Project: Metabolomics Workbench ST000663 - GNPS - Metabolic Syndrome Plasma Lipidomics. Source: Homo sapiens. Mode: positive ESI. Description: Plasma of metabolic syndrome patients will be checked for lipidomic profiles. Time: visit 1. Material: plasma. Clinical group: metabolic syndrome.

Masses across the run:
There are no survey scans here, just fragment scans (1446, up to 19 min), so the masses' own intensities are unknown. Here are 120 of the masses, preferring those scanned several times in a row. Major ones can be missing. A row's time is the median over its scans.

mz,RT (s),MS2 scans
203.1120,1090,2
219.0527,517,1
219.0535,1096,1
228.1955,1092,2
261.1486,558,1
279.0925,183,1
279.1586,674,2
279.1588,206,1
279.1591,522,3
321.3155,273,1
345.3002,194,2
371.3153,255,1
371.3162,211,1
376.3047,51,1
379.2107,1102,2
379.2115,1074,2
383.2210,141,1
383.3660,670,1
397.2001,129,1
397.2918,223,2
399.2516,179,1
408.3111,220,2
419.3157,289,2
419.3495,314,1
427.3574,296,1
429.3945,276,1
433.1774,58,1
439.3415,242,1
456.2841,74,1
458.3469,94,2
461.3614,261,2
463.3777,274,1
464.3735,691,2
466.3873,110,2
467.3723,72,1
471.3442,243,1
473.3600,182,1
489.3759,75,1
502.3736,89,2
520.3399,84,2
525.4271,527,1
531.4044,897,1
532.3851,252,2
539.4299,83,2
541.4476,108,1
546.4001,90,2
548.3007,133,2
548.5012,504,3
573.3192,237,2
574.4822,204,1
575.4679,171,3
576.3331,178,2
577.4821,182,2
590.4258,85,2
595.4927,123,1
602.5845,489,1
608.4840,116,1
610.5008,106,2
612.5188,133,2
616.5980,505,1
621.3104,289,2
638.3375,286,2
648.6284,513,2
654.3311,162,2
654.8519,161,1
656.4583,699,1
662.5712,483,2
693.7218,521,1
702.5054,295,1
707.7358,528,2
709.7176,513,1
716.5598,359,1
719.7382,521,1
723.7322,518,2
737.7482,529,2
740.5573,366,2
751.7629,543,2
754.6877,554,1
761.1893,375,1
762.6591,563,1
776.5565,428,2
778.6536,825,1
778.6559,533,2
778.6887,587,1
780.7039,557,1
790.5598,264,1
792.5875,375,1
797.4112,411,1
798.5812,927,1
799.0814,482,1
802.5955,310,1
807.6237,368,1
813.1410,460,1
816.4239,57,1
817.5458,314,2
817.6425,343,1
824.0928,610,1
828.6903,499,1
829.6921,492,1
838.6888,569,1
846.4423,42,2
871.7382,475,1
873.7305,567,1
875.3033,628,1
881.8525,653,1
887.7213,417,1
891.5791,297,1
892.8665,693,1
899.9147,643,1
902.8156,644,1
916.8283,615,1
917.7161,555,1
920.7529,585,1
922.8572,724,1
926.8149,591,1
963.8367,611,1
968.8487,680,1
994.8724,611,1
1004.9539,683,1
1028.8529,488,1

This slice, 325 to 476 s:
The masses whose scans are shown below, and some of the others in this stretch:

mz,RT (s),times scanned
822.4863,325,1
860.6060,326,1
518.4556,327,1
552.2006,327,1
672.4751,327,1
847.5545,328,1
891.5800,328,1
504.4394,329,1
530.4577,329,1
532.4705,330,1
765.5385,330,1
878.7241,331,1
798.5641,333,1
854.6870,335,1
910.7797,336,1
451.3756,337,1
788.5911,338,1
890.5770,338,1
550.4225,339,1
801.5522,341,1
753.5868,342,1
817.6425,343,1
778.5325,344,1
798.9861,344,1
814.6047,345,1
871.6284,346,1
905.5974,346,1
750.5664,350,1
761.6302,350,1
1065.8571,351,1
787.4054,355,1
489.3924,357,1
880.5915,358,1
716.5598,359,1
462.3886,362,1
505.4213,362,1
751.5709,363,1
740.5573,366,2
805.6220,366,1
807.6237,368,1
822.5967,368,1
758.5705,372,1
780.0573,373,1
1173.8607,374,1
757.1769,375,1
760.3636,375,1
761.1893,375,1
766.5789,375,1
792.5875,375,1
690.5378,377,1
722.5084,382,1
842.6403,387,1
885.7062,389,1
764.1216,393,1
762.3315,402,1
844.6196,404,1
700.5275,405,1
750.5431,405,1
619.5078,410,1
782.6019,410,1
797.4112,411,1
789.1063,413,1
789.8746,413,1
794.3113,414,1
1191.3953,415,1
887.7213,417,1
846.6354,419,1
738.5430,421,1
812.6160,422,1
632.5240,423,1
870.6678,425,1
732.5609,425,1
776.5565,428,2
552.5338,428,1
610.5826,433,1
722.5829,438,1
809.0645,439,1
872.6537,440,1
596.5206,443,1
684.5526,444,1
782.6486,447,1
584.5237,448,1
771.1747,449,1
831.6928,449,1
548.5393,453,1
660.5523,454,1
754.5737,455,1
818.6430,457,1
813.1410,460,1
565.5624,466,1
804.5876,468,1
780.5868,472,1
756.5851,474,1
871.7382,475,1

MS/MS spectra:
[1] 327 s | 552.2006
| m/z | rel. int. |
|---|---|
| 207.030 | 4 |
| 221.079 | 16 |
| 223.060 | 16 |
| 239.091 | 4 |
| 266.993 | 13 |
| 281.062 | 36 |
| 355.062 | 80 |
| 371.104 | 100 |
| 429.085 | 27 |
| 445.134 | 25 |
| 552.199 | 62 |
Tentative formulas, best first: C19H35N3NaO14+ 0.13.

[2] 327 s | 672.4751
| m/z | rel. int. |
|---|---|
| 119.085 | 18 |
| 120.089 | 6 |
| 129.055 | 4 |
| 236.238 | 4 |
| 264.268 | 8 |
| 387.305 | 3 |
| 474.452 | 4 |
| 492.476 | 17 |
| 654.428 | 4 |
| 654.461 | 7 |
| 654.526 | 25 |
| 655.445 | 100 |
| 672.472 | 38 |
Best ion formula, uncertain: C40H64NO7+. The selected precursor is its M+2 isotope peak. Confidence 0.61.

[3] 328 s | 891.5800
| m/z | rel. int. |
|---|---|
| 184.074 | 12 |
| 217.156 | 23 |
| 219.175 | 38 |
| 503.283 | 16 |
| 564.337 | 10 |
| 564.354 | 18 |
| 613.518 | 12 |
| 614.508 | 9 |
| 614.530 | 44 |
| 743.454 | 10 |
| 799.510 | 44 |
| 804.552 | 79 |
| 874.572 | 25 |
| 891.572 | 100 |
Best ion formula, uncertain: C46H85NO13P+. The selected precursor is its M+1 isotope peak. Confidence 0.54.

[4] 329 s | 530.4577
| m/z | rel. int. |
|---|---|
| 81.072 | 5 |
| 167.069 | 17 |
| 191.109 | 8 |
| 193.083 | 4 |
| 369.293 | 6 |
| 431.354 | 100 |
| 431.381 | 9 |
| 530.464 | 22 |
Best ion formula, uncertain: C34H60NO3+. A better scan would help confirm this. Confidence 0.84.
Assigned peaks: 530.464 C34H60NO3+ (precursor) | 431.354 C28H47O3+ loss of C6H13N

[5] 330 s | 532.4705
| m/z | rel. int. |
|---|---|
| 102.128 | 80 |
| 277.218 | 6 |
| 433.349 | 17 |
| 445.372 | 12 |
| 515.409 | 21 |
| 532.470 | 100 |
By mass alone: 102.128 C6H16N+. Tentative formulas, best first: C34H62NO3+ 0.35.

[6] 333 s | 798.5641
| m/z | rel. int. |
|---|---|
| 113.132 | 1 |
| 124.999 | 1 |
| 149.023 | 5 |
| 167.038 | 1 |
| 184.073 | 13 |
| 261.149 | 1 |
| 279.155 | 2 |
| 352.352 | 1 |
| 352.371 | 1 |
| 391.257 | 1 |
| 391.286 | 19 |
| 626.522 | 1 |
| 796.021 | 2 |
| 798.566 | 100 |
A weak lead: PC 36:4;O, C44H80NO9P, [M+H]+. A better scan would help confirm this. Confidence 0.69.
Assigned peaks: 798.566 C44H81NO9P+ (precursor) | 391.286 C24H39O4+ | 261.149 C16H21O3+ | 184.073 C5H15NO4P+ | 149.023 C8H5O3+ | 124.999 C2H6O4P+ | 113.132 C8H17+

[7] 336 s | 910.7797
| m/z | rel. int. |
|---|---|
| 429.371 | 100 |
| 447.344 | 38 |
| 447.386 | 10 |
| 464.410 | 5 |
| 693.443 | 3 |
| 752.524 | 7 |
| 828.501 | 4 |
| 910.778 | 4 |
Best ion formula, uncertain: C58H104NO6+. Another ion of the same compound would help confirm this.

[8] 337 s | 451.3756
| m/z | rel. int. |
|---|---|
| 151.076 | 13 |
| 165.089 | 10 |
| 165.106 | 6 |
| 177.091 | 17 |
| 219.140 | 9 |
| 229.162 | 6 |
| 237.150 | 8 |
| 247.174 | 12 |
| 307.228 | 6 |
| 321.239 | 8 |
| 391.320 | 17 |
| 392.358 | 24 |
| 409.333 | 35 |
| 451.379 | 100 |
No confident match or formula.

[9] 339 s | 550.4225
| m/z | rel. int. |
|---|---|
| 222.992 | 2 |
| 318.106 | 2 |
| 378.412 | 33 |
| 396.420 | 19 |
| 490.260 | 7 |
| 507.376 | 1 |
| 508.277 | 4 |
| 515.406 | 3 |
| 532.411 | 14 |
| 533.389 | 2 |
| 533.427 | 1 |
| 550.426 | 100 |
Ion C29H61NO6P+, likely [M+H]+ of C29H60NO6P; structure open. A better scan would help confirm this. Confidence 0.71.
Assigned peaks: 550.426 C29H61NO6P+ (precursor) | 532.411 C29H59NO5P+ loss of H2O | 396.420 C26H54NO+ | 378.412 C26H52N+

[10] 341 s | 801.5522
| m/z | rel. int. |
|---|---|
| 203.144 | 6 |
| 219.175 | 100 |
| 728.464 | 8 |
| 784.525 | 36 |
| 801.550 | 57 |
[M+NH4]+ of C48H69N3O6; best candidate, uncertain: Irganox 3114, CC(C)(C)c1cc(Cn2c(=O)n(Cc3cc(C(C)(C)C)c(O)c(C(C)(C)C)c3)c(=O)n(Cc3cc(C(C)(C)C)c(O)c(C(C)(C)C)c3)c2=O)cc(C(C)(C)C)c1O. Confidence 0.66. Class: Benzene and substituted derivatives.
Assigned peaks: 801.550 C48H73N4O6+ (precursor) | 784.525 C48H70N3O6+ loss of NH3 | 728.464 C44H62N3O6+ loss of C4H11N | 219.175 C15H23O+ | 203.144 C14H19O+
Candidates for C48H69N3O6 [M+NH4]+, with the chance of each: Irganox 3114, CC(C)(C)c1cc(Cn2c(=O)n(Cc3cc(C(C)(C)C)c(O)c(C(C)(C)C)c3)c(=O)n(Cc3cc(C(C)(C)C)c(O)c(C(C)(C)C)c3)c2=O)cc(C(C)(C)C)c1O, p=66% | other, p=34%

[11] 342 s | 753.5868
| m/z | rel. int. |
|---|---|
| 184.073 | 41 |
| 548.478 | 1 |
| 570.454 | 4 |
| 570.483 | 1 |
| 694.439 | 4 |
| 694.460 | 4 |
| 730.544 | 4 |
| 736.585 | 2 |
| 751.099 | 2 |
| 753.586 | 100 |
Tentative formulas, best first: C43H82N2O6P+ 0.10.

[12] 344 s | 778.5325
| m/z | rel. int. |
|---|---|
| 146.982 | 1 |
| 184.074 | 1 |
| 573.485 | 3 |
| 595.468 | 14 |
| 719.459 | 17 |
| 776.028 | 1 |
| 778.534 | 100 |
Best ion formula, uncertain: C42H78NNaO8P+. Confidence 0.51.
Assigned peaks: 778.534 C42H78NNaO8P+ (precursor) | 573.485 C35H66NaO4+ | 146.982 C2H5NaO4P+

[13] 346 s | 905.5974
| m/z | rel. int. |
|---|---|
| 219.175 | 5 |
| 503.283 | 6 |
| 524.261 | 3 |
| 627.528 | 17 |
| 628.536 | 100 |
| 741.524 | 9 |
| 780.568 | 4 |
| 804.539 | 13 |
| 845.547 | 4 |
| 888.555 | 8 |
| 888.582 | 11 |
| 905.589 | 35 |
A weak lead: PI 38:4, C47H83O13P, [M+NH4]+. The selected precursor is its M+1 isotope peak. Confidence 0.50.

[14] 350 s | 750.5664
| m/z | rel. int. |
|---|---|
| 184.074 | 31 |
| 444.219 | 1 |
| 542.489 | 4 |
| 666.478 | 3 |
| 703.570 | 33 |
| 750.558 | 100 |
Tentative formulas, best first: C47H76NO6+ 0.22.

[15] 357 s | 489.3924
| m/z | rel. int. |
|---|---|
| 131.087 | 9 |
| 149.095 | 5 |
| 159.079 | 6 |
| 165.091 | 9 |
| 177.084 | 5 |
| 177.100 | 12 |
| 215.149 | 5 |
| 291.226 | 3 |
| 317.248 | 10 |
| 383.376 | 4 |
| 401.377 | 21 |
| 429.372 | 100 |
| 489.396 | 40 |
Best ion formula, uncertain: C31H53O4+. A better scan would help confirm this. Confidence 0.71.
Assigned peaks: 489.396 C31H53O4+ (precursor) | 429.372 C29H49O2+ loss of C2H4O2 | 401.377 C28H49O+ loss of C3H4O3 | 317.248 C21H33O2+ | 165.091 C10H13O2+

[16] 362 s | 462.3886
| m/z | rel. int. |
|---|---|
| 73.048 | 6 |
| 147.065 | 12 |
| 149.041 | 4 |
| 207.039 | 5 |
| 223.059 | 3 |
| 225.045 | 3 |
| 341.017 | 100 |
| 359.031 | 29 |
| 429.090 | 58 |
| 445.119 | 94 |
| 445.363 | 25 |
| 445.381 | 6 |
Likely siloxane background ion. Confidence 0.95.

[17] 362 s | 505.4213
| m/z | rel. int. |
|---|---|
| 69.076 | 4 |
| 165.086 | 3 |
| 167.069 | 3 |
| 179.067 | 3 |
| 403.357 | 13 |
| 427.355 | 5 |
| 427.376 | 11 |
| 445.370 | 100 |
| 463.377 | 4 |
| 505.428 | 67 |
Neutral losses: C6H6 to 427.376. Tentative formulas, best first: C32H57O4+ 0.24.

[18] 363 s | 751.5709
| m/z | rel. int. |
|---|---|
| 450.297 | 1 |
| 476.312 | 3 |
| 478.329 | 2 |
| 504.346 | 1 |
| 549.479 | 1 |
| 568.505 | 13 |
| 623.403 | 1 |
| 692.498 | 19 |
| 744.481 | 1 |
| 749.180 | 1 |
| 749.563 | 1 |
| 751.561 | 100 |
Neutral losses: C3H9N to 692.498. Tentative formulas, best first: C41H81N2NaO6P+ 0.09.

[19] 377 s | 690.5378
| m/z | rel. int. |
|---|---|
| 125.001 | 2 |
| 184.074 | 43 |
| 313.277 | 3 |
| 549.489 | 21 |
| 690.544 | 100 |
Lipid PC O-30:1 (C38H76NO7P, [M+H]+); chains and positions are not fixed. Confidence 0.94.
Assigned peaks: 690.544 C38H77NO7P+ (precursor) | 549.489 C35H65O4+ | 184.074 C5H15NO4P+

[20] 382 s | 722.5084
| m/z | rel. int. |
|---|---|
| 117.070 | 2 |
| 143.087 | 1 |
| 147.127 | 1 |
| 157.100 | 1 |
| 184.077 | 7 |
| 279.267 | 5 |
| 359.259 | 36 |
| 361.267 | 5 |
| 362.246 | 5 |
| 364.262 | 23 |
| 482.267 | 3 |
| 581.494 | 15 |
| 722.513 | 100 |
The ion is C41H73NO7P+. Confidence 1.00. Class: Glycerophospholipids.
Assigned peaks: 722.513 C41H73NO7P+ (precursor) | 581.494 C39H65O3+ | 482.267 C25H41NO6P+ | 364.262 C18H39NO4P+ | 362.246 C18H37NO4P+ | 359.259 C23H35O3+ | 117.070 C9H9+

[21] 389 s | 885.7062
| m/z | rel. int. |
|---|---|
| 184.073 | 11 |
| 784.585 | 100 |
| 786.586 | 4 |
Probably PC 42:3, C50H94NO8P, as [M+NH4]+. Confidence 0.85.
Assigned peaks: 784.585 C44H83NO8P+ | 184.073 C5H15NO4P+

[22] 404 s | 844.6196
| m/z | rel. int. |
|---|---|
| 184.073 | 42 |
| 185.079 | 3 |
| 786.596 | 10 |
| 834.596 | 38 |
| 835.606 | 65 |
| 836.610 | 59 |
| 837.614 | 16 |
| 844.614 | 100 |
[M+H]+ of PC O-42:8, C50H86NO7P (rule-based lipid annotation). Only the total of carbons and double bonds is known.
Assigned peaks: 844.614 C50H87NO7P+ (precursor) | 786.596 C48H83O6P+• | 184.073 C5H15NO4P+

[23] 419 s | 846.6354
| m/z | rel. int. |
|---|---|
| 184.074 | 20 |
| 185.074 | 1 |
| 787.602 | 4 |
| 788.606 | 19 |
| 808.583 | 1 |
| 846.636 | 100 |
ether phosphatidylcholine; PC O-42:7; C50H88NO7P; [M+H]+.
Assigned peaks: 846.636 C50H89NO7P+ (precursor) | 788.606 C48H85O6P+• | 787.602 C48H84O6P+ loss of C2H5NO | 184.074 C5H15NO4P+

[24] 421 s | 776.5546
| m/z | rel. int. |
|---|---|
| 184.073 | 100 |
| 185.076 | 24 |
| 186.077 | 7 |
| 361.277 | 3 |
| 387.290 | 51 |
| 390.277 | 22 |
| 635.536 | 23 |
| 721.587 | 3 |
The ion is C45H79NO7P+. Confidence 0.99. Class: Glycerophospholipids.
Assigned peaks: 390.277 C20H41NO4P+ | 387.290 C25H39O3+ | 184.073 C5H15NO4P+

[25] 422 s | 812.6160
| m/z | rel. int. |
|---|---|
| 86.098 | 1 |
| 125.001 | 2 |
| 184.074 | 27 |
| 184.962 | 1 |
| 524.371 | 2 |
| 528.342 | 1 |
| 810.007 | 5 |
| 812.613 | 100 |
Lipid: PC 38:3 (C46H86NO8P, [M+H]+). Only the total of carbons and double bonds is known.
Assigned peaks: 812.613 C46H87NO8P+ (precursor) | 524.371 C26H55NO7P+ | 184.074 C5H15NO4P+ | 125.001 C2H6O4P+

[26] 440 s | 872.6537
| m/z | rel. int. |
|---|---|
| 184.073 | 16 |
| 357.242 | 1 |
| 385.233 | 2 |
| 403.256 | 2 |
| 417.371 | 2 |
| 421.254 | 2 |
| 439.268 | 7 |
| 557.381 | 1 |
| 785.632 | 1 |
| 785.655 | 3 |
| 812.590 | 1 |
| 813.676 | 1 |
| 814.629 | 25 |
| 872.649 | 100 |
Level 3: PC O-44:8 | C52H90NO7P | [M+H]+.
Assigned peaks: 872.649 C52H91NO7P+ (precursor) | 814.629 C50H87O6P+• | 421.254 C31H33O+ | 184.073 C5H15NO4P+

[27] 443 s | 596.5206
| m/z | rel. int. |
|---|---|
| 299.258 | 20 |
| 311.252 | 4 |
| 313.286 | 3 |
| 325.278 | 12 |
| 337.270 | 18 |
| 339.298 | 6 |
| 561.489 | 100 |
Best ion formula, uncertain: C36H70NO5+.
Assigned peaks: 561.489 C36H65O4+ loss of H2O + NH3 | 325.278 C23H35N+• | 299.258 C18H35O3+

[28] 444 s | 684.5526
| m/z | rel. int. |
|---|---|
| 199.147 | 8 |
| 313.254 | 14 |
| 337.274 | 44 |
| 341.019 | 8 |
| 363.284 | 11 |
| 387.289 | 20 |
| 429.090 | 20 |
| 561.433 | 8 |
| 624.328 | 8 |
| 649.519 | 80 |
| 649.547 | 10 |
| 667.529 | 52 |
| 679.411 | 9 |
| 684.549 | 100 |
Fragments are those of a diacylglycerol. Mass fits DG 18:2_22:5, C43H70O5, as [M+NH4]+.
Assigned peaks: 667.529 C43H71O5+ loss of NH3 | 649.547 C43H71NO3+• | 649.519 C43H69O4+ loss of H2O + NH3 | 387.289 C25H39O3+ | 337.274 C21H37O3+ | 313.254 C22H33O+

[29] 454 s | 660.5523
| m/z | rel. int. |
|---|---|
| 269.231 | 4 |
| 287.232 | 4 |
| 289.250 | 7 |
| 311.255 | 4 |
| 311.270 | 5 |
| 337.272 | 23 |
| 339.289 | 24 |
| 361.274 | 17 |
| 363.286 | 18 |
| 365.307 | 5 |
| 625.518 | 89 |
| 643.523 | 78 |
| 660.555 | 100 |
DG 38:5, C41H70O5, [M+NH4]+; diacylglycerol by its class-specific fragments.
Assigned peaks: 660.555 C41H74NO5+ (precursor) | 625.518 C41H69O4+ loss of H2O + NH3 | 365.307 C23H41O3+ | 361.274 C23H37O3+ | 339.289 C21H39O3+

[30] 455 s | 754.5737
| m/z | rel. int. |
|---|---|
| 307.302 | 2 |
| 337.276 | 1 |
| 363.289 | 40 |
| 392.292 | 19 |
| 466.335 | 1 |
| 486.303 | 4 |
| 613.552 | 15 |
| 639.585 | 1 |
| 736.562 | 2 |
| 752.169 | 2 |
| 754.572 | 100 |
A weak lead: PE O-38:4, C43H80NO7P, [M+H]+. Confidence 0.60.
Assigned peaks: 754.572 C43H81NO7P+ (precursor) | 392.292 C20H43NO4P+ | 363.289 C23H39O3+ | 307.302 C21H39O+

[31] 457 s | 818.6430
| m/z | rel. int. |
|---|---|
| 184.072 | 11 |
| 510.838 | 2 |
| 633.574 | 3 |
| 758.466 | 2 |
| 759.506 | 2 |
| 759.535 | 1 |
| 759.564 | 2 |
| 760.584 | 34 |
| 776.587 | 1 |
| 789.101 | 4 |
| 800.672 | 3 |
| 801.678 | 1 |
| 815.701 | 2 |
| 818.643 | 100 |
Best ion formula, uncertain: C47H90NNaO6P+. Another ion of the same compound would help confirm this.

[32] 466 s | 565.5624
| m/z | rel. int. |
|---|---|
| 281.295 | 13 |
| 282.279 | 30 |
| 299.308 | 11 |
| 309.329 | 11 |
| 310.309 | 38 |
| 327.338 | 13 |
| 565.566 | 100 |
The ion is C36H73N2O2+. Confidence 1.00. Class: Fatty Acyls.
Assigned peaks: 565.566 C36H73N2O2+ (precursor) | 327.338 C20H43N2O+ | 309.329 C20H41N2+ | 282.279 C18H36NO+ | 281.295 C18H37N2+

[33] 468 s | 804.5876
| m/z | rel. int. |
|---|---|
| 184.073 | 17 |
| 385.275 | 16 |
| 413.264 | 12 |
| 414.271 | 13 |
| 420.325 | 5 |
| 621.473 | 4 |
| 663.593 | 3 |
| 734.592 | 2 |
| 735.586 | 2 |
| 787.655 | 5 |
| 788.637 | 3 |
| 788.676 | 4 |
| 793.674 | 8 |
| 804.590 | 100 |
Best ion formula, uncertain: C47H83NO7P+. Confidence 0.76. Class: Glycerophospholipids.
Assigned peaks: 804.590 C47H83NO7P+ (precursor) | 385.275 C25H37O3+

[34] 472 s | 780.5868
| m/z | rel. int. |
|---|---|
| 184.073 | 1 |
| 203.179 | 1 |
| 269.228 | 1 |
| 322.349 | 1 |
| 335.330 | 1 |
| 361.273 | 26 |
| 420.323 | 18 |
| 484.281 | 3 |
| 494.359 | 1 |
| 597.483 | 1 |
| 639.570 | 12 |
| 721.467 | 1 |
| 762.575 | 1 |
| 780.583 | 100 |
C45H82NO7P, [M+H]+: PE O-40:5 or an isomer (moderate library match). Belongs to ether phosphatidylethanolamine.
Assigned peaks: 780.583 C45H83NO7P+ (precursor) | 639.570 C43H75O3+ | 494.359 C25H53NO6P+ | 484.281 C25H43NO6P+ | 420.323 C22H47NO4P+ | 361.273 C23H37O3+ | 335.330 C23H43O+ | 322.349 C22H44N+ | 269.228 C20H29+ | 203.179 C15H23+ | 184.073 C5H15NO4P+

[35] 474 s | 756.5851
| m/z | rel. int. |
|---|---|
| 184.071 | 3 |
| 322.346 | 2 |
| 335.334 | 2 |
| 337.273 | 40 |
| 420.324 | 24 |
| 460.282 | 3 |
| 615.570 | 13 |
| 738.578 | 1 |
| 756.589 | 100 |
The ion is C43H83NO7P+. Confidence 1.00. Class: Glycerophospholipids.
Assigned peaks: 756.589 C43H83NO7P+ (precursor) | 615.570 C41H75O3+ | 460.282 C23H43NO6P+ | 420.324 C22H47NO4P+ | 337.273 C21H37O3+ | 335.334 C23H43O+ | 322.346 C22H44N+

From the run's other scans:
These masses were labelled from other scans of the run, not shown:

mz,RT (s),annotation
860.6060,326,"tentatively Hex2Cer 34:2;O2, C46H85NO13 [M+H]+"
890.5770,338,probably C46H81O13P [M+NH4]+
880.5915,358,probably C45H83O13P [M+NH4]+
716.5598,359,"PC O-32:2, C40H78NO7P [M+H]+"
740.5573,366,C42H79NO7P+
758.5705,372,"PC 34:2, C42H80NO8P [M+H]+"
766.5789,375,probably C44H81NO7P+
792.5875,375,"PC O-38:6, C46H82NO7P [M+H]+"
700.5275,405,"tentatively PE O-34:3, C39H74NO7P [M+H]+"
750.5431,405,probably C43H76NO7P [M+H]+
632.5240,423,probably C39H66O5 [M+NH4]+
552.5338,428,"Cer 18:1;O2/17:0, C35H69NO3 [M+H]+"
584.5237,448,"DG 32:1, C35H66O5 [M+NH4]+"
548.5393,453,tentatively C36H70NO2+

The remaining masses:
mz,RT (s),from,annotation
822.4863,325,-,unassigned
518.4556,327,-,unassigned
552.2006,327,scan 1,unassigned
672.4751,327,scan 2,perhaps an isotope peak of C40H64NO7+
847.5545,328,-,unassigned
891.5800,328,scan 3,perhaps an isotope peak of C46H85NO13P+
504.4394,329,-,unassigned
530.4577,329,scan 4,tentatively C34H60NO3+
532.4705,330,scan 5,unassigned
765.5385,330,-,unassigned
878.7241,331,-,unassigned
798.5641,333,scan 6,"tentatively PC 36:4;O, C44H80NO9P [M+H]+"
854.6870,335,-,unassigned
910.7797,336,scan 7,tentatively C58H104NO6+
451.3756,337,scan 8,unassigned
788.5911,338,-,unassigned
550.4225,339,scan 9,probably C29H60NO6P [M+H]+
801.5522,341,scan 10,"tentatively Irganox 3114, C48H69N3O6 [M+NH4]+, usually a lab contaminant"
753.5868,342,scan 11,unassigned
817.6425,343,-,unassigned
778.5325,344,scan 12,tentatively C42H78NNaO8P+
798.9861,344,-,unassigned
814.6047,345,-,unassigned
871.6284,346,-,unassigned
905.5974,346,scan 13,perhaps an isotope peak of C47H87NO13P+
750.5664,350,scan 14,unassigned
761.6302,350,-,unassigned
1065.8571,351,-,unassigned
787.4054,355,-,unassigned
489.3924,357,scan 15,tentatively C31H53O4+
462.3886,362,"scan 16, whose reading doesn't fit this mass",unassigned
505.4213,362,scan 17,unassigned
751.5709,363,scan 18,unassigned
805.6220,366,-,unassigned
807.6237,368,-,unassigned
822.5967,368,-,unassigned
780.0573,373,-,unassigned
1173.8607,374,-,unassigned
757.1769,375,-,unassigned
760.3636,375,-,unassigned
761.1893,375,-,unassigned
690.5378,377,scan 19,"PC O-30:1, C38H76NO7P [M+H]+"
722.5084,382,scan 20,C41H73NO7P+
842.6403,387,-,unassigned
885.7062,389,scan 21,"likely PC 42:3, C50H94NO8P [M+NH4]+"
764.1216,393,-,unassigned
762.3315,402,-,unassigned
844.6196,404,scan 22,"PC O-42:8, C50H86NO7P [M+H]+"
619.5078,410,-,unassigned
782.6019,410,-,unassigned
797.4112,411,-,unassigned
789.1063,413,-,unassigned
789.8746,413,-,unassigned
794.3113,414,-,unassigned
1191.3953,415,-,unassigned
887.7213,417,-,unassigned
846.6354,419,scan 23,"PC O-42:7, C50H88NO7P [M+H]+"
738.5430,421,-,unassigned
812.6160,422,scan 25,"PC 38:3, C46H86NO8P [M+H]+"
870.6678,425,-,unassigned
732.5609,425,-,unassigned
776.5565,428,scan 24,C45H79NO7P+
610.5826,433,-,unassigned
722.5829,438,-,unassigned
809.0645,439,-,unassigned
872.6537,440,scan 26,"PC O-44:8, C52H90NO7P [M+H]+"
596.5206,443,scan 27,tentatively C36H70NO5+
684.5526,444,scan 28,"DG 18:2_22:5, C43H70O5 [M+NH4]+"
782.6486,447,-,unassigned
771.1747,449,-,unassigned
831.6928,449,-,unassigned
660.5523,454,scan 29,"DG 38:5, C41H70O5 [M+NH4]+"
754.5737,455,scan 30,"tentatively PE O-38:4, C43H80NO7P [M+H]+"
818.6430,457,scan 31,tentatively C47H90NNaO6P+
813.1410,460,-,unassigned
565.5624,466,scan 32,C36H73N2O2+
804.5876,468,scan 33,tentatively C47H83NO7P+
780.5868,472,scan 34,"tentatively PE O-40:5 or an isomer, C45H82NO7P [M+H]+"
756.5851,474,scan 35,C43H83NO7P+
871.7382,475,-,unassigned